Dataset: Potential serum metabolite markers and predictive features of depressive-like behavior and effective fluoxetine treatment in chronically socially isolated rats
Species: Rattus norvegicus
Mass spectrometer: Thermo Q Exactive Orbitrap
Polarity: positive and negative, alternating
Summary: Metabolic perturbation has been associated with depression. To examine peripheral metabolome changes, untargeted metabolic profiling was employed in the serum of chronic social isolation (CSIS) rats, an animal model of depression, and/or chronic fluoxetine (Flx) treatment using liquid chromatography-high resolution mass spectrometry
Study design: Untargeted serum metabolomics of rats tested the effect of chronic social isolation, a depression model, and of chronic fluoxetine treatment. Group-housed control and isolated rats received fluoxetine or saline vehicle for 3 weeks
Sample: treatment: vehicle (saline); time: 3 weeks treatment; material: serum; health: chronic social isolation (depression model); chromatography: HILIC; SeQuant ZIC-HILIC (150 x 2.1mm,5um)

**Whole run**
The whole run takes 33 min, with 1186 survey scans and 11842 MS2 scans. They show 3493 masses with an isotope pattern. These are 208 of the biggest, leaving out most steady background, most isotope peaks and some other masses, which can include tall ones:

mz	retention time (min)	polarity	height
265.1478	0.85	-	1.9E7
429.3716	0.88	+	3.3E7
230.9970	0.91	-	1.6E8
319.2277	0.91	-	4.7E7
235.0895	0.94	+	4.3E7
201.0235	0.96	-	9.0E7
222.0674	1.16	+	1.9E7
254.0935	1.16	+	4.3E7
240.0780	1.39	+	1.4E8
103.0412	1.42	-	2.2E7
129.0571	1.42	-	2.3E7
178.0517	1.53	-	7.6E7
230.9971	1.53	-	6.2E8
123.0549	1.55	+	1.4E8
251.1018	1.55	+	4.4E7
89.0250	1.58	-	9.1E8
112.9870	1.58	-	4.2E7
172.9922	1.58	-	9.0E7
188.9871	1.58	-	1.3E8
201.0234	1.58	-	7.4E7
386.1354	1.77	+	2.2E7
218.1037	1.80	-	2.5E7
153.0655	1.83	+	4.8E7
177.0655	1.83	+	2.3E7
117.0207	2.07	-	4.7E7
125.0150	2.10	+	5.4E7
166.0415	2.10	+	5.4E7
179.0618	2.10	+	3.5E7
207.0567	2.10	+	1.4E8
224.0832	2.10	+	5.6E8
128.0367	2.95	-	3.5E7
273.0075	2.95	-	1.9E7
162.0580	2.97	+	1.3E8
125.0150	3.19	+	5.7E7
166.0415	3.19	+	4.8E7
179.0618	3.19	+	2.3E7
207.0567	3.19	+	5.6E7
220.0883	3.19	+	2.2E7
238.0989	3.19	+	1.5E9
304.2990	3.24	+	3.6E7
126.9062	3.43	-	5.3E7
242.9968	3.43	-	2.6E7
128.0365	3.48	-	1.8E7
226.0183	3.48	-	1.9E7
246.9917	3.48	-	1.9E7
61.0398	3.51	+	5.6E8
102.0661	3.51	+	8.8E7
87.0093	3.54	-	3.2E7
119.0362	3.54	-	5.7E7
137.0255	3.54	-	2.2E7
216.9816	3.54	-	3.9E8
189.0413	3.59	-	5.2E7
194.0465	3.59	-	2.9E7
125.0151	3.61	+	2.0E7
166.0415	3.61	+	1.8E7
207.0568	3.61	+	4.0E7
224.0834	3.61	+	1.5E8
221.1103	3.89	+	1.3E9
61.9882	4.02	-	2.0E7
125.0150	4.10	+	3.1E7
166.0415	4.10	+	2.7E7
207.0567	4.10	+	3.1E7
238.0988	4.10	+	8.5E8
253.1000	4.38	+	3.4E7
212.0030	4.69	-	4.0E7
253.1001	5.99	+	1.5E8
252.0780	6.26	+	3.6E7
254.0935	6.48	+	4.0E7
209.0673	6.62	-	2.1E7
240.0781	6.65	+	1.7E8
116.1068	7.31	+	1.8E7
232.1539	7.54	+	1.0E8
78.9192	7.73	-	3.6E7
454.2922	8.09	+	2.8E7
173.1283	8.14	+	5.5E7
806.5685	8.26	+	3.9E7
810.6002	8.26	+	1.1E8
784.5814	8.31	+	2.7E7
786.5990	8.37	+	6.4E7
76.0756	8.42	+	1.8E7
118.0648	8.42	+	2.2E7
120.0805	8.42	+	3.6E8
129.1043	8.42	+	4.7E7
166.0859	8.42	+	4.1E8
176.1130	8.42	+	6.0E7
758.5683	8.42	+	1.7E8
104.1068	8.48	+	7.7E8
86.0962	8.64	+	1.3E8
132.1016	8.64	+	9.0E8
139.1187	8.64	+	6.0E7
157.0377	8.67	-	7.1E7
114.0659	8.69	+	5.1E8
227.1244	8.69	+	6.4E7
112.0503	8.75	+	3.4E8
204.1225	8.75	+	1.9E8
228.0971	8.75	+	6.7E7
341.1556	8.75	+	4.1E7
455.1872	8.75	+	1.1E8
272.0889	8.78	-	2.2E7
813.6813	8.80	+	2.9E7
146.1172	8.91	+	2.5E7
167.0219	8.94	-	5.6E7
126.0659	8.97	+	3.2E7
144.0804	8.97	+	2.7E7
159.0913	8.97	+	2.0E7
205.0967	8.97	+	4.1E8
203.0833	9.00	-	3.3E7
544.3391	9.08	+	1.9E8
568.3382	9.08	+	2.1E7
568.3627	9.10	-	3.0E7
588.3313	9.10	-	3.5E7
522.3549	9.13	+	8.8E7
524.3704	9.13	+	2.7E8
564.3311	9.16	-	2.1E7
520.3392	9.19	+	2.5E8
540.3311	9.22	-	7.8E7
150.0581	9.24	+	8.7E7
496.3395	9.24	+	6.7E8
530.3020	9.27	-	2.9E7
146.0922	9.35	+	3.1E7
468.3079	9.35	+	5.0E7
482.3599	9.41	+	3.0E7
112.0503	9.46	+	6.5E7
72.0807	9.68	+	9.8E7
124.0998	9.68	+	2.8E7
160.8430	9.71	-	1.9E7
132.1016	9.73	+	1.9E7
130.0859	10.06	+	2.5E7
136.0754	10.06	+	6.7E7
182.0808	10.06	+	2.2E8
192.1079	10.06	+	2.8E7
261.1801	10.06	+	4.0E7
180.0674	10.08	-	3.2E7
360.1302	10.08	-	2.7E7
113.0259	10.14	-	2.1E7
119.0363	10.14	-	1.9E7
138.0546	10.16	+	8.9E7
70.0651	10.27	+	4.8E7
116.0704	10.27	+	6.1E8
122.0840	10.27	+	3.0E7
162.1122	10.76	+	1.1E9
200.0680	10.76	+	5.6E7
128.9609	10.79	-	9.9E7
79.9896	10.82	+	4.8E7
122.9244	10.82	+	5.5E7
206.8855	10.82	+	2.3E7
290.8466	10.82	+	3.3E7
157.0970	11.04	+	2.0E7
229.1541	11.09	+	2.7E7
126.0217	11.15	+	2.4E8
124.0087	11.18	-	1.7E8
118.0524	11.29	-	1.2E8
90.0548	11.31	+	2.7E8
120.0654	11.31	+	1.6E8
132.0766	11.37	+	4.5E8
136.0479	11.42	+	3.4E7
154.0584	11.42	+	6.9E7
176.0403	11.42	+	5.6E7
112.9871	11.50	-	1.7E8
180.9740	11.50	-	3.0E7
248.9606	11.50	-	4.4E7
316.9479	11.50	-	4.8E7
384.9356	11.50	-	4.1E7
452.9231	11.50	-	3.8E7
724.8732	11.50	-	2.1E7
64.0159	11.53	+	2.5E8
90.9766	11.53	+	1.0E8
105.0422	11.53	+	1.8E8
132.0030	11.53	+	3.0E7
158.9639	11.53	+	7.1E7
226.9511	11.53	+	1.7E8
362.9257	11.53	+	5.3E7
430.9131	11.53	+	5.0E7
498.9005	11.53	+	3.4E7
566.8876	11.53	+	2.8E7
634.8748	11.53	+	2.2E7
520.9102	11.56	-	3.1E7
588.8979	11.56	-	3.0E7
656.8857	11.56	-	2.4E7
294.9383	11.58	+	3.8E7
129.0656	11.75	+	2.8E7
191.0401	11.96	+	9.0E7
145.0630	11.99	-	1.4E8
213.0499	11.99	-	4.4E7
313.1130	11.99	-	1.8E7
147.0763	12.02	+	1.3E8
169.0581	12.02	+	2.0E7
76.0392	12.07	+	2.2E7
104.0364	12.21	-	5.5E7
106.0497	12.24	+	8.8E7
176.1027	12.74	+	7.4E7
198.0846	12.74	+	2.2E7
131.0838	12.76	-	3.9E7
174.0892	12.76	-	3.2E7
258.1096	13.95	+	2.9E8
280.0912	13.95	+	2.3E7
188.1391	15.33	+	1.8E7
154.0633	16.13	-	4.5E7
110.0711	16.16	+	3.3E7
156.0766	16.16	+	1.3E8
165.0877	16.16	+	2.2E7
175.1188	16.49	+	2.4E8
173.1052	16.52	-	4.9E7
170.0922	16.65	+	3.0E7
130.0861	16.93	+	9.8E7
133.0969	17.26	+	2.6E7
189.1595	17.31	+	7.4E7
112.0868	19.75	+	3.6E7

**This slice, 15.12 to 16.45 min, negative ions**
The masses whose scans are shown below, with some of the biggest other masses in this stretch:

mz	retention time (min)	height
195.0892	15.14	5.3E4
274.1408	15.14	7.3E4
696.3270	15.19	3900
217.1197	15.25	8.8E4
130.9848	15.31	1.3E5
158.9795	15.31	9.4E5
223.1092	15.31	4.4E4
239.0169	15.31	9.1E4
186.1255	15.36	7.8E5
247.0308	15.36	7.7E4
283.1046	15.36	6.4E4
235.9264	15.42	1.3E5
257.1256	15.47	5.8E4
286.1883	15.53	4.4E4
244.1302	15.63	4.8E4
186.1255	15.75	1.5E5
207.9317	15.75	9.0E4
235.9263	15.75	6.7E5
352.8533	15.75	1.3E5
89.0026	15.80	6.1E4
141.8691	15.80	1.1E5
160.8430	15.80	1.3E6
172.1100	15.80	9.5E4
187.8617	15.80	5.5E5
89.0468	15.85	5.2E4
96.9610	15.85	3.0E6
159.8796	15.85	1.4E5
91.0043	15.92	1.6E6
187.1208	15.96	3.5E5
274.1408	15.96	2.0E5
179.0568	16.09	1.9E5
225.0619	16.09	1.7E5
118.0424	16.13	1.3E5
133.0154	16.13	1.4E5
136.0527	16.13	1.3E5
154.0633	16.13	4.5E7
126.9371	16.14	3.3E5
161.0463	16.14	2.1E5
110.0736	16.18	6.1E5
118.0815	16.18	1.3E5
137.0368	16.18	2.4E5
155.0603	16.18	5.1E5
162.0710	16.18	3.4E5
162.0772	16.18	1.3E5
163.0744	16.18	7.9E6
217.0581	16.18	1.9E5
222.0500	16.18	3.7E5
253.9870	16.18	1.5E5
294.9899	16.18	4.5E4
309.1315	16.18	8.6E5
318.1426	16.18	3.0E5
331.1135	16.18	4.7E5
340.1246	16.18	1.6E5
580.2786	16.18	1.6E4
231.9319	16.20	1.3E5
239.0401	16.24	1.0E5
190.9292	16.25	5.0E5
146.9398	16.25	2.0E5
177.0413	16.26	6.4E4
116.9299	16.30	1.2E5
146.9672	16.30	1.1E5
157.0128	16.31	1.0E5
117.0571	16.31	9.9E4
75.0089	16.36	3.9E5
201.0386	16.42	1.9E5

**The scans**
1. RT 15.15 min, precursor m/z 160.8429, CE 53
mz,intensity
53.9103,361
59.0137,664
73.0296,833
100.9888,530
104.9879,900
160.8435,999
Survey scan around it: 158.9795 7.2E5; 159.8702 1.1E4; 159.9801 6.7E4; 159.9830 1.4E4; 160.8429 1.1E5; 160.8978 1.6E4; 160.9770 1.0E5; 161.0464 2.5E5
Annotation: Reads as inorganic or metal-containing ion. This scan alone may not settle the call. Estimated probability 0.78. The spectrum may be mixed.

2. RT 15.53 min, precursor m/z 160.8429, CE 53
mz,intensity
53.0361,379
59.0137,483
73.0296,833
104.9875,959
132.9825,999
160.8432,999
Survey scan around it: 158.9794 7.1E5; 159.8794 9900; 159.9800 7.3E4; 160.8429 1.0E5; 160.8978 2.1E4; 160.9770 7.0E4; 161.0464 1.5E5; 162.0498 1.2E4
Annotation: Reads as inorganic or metal-containing ion. This scan alone may not settle the call. Estimated probability 0.78. The spectrum may be mixed.

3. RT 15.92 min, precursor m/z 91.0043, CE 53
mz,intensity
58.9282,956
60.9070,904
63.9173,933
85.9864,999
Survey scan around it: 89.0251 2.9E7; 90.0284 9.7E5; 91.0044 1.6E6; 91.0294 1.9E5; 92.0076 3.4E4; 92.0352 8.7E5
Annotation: Reads as inorganic or metal-containing ion. Estimated probability 0.65.

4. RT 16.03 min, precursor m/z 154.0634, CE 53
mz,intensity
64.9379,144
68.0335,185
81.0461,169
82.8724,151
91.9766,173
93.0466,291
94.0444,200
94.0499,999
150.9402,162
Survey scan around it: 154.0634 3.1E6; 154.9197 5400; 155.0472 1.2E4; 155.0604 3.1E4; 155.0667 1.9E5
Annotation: Unassigned.

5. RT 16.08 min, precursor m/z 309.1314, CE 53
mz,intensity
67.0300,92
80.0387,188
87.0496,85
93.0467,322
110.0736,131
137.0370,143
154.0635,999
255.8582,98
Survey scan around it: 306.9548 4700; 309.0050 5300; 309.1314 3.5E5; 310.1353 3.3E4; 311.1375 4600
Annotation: Tentative composition C12H17N6O4-. Estimated probability 0.84.
Annotated peaks:
154.0635: C6H8N3O2- (C6H9N3O2 lost)
137.0370: C6H5N2O2- (C6H12N4O2 lost)
110.0736: C5H8N3- (C7H9N3O4 lost)
93.0467: C5H5N2-
80.0387: C4H4N2-•
67.0300: C3H3N2-

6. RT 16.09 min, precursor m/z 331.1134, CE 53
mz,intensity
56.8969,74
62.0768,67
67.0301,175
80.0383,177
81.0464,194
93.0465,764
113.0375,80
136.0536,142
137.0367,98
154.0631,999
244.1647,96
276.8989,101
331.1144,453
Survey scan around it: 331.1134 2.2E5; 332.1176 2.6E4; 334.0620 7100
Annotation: Tentative composition C12H16N6NaO4-. Another ion of the same compound would help confirm this. Estimated probability 0.82.
Annotated peaks:
331.1144: C12H16N6NaO4- (precursor)
154.0631: C6H8N3O2- (C6H8N3NaO2 lost)
137.0367: C6H5N2O2- (C6H11N4NaO2 lost)
136.0536: C8H8O2-•
93.0465: C5H5N2-
81.0464: C4H5N2-
80.0383: C4H4N2-•
67.0301: C3H3N2-

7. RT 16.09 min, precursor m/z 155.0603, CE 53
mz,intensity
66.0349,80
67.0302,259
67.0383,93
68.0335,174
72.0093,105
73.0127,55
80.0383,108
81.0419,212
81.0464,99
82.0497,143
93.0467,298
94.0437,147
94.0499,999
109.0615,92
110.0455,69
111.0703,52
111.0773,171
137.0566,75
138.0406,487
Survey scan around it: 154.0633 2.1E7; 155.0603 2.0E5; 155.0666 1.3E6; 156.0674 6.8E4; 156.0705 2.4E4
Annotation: No confident match or formula. The spectrum may be mixed.

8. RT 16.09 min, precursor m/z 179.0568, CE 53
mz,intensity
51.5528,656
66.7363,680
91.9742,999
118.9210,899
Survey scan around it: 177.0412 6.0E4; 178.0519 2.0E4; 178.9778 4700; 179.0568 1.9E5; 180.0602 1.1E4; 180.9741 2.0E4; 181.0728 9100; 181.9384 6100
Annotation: Tentative composition C7H7N4O2-. This scan alone may not settle the call. Much of the strong signal is not assigned to this ion.

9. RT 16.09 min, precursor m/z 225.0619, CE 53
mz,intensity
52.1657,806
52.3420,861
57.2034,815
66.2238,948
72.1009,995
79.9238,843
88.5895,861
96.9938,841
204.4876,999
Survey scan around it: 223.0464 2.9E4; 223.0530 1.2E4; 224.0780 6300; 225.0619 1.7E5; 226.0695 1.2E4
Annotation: Tentative composition C8H9N4O4-. Another ion of the same compound would help confirm this. Much of the strong signal is not assigned to this ion.

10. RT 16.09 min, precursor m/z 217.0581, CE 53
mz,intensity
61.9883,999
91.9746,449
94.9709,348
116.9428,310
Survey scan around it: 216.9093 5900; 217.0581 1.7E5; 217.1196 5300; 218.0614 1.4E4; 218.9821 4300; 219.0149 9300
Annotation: Tentative composition C7H13N4S2-. This scan alone may not settle the call. Much of the strong signal is not assigned to this ion.

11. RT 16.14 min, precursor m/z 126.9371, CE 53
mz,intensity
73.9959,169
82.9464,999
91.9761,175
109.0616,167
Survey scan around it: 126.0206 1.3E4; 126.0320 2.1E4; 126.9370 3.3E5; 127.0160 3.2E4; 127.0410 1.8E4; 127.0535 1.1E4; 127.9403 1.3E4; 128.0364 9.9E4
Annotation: Reads as inorganic or metal-containing ion. Estimated probability 0.65.

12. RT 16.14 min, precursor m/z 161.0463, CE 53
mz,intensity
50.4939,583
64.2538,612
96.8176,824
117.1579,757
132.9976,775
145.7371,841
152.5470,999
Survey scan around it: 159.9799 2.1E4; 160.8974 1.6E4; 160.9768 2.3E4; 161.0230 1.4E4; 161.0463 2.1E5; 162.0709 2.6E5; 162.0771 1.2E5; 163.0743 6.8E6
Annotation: Tentative composition C7H5N4O-. Another ion of the same compound would help confirm this. Much of the strong signal is not assigned to this ion.

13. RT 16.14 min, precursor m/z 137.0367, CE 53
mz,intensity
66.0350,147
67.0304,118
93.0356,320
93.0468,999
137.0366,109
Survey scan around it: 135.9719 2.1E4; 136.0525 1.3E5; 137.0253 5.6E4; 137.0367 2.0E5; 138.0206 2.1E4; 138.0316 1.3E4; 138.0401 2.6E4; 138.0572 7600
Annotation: Tentative composition C6H5N2O2-. Estimated probability 0.81.
Annotated peaks:
137.0366: C6H5N2O2- (precursor)
93.0468: C5H5N2- (CO2 lost)
67.0304: C3H3N2- (C3H2O2 lost)
66.0350: C4H4N- (C2HNO2 lost)

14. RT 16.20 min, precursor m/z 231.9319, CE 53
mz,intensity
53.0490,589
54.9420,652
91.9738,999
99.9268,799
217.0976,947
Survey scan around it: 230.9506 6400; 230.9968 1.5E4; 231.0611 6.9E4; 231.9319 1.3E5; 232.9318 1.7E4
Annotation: Reads as inorganic or metal-containing ion. Estimated probability 0.65.

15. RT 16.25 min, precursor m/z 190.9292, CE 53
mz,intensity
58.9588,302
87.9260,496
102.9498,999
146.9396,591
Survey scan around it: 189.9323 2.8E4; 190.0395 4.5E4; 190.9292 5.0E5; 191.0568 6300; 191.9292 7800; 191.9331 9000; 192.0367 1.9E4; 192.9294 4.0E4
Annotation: Reads as inorganic or metal-containing ion. Estimated probability 0.80.

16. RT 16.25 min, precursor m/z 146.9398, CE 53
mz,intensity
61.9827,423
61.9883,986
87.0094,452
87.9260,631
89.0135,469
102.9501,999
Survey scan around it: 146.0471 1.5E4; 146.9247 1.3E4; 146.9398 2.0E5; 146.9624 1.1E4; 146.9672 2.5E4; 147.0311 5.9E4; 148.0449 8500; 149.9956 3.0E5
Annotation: Reads as inorganic or metal-containing ion. This scan alone may not settle the call. Estimated probability 0.78.

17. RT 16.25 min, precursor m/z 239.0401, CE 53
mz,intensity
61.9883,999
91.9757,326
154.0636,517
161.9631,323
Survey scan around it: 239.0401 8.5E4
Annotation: Tentative composition C7H12N4NaS2-. Another ion of the same compound would help confirm this. Much of the strong signal is not assigned to this ion.

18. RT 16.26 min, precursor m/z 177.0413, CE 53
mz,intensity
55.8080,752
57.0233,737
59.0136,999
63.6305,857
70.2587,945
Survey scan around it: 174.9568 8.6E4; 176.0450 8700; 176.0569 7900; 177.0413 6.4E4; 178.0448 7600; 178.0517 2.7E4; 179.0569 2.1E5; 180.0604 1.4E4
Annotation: Tentative composition C7H5N4O2-. Another ion of the same compound would help confirm this. Much of the strong signal is not assigned to this ion.

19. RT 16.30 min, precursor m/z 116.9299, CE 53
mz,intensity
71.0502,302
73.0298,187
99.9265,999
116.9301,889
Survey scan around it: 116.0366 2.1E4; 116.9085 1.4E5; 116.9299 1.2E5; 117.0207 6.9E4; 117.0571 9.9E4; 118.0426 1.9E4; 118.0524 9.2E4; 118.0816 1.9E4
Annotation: Reads as inorganic or metal-containing ion. This scan alone may not settle the call. Estimated probability 0.78. The spectrum may be mixed.

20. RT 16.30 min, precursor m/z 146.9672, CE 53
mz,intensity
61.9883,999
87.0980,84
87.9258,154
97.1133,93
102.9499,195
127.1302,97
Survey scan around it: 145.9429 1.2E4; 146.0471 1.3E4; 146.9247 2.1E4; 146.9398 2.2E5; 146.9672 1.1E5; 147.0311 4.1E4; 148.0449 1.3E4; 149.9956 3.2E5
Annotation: Reads as inorganic or metal-containing ion. This scan alone may not settle the call. Estimated probability 0.78. The spectrum may be mixed.

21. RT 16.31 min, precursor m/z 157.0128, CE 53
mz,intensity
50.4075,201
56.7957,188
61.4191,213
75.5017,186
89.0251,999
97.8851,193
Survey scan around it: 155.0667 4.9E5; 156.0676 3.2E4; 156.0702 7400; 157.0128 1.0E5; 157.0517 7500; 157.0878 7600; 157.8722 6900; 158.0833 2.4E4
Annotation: Tentative composition C5H2N4NaO-. Another ion of the same compound would help confirm this. Much of the strong signal is not assigned to this ion.

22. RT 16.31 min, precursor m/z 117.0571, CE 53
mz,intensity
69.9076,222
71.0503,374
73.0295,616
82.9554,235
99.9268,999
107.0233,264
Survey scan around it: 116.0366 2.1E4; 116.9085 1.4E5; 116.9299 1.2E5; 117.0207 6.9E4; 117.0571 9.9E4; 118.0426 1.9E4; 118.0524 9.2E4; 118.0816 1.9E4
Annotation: Unassigned. The spectrum may be mixed.

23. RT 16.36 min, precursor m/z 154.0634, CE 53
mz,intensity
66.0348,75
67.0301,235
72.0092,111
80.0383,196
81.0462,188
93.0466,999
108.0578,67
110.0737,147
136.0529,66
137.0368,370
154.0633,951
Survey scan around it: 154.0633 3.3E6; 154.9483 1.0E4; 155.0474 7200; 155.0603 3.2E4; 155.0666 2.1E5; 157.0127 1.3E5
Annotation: Precursor loses NH3 to 137.0368, CO2 to 110.0737.

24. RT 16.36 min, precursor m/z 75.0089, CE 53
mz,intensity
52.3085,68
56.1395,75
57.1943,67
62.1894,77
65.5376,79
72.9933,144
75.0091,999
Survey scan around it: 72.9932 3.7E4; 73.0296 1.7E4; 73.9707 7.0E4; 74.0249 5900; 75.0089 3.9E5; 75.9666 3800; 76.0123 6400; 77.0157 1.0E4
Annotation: The ion is C2H3O3-. This scan alone may not settle the call.

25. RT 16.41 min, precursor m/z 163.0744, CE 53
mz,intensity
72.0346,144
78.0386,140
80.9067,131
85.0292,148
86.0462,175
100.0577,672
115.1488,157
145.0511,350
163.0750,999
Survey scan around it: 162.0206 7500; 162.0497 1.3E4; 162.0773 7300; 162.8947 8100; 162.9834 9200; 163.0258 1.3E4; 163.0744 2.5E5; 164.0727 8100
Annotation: Precursor loses C6H6 to 85.0292.

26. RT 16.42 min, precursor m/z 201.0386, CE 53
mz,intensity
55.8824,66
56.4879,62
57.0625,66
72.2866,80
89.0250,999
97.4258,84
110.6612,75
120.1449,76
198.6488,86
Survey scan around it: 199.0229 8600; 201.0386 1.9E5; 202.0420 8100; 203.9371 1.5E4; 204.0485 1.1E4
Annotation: Tentative composition C7H6N4NaO2-. Another ion of the same compound would help confirm this. Estimated probability 0.84.

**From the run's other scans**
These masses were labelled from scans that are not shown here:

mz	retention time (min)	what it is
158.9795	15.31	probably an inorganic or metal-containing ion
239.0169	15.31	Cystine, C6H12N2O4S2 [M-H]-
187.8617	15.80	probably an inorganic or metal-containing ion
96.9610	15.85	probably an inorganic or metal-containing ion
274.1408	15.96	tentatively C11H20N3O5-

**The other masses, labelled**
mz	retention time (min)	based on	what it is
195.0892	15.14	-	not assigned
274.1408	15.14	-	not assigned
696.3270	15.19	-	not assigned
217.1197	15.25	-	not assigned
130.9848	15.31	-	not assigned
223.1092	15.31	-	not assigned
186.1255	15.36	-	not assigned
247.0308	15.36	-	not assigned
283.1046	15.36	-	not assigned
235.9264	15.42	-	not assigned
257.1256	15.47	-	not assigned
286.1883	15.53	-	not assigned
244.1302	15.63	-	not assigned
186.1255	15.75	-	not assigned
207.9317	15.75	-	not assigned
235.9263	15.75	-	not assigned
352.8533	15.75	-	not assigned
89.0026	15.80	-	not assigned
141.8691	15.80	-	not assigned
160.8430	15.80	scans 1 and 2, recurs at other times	probably an inorganic or metal-containing ion (perhaps background, or a peak's tail)
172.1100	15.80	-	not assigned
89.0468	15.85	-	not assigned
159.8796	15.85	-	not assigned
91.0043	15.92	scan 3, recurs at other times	probably an inorganic or metal-containing ion (perhaps background, or a peak's tail)
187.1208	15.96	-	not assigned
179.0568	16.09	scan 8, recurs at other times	tentatively C7H7N4O2- (the spectrum may be mixed) (perhaps background, or a peak's tail)
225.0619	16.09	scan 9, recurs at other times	tentatively C8H9N4O4- (the spectrum may be mixed) (perhaps background, or a peak's tail)
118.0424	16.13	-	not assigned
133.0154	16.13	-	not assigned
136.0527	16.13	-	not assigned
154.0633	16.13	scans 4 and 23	not assigned
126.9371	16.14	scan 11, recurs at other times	probably an inorganic or metal-containing ion (perhaps background, or a peak's tail)
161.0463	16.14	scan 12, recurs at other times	tentatively C7H5N4O- (the spectrum may be mixed) (perhaps background, or a peak's tail)
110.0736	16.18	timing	probably an in-source fragment of the molecule that gives 309.1315 (tentatively C12H17N6O4-)
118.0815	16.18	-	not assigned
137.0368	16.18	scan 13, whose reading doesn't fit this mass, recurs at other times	not assigned (perhaps background, or a peak's tail)
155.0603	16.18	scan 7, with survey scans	probably an isotope peak of 154.0633
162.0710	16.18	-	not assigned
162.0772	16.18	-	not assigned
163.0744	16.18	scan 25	not assigned
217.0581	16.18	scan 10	tentatively C7H13N4S2- (the spectrum may be mixed)
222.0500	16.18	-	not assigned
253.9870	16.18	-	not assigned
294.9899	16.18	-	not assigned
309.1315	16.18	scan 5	tentatively C12H17N6O4-
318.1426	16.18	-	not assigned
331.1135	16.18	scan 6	tentatively C12H16N6NaO4-
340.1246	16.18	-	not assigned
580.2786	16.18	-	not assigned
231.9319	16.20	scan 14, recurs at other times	probably an inorganic or metal-containing ion (perhaps background, or a peak's tail)
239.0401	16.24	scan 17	tentatively C7H12N4NaS2- (the spectrum may be mixed)
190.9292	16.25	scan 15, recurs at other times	probably an inorganic or metal-containing ion (perhaps background, or a peak's tail)
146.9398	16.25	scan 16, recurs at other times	probably an inorganic or metal-containing ion (perhaps background, or a peak's tail)
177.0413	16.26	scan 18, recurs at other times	tentatively C7H5N4O2- (the spectrum may be mixed) (perhaps background, or a peak's tail)
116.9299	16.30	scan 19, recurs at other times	probably an inorganic or metal-containing ion (perhaps background, or a peak's tail)
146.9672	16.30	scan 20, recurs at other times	probably an inorganic or metal-containing ion (perhaps background, or a peak's tail)
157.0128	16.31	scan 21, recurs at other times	tentatively C5H2N4NaO- (the spectrum may be mixed) (perhaps background, or a peak's tail)
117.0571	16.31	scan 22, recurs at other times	not assigned (perhaps background, or a peak's tail)
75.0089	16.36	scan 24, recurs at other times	probably C2H3O3- (perhaps background, or a peak's tail)
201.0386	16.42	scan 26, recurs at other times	tentatively C7H6N4NaO2- (perhaps background, or a peak's tail)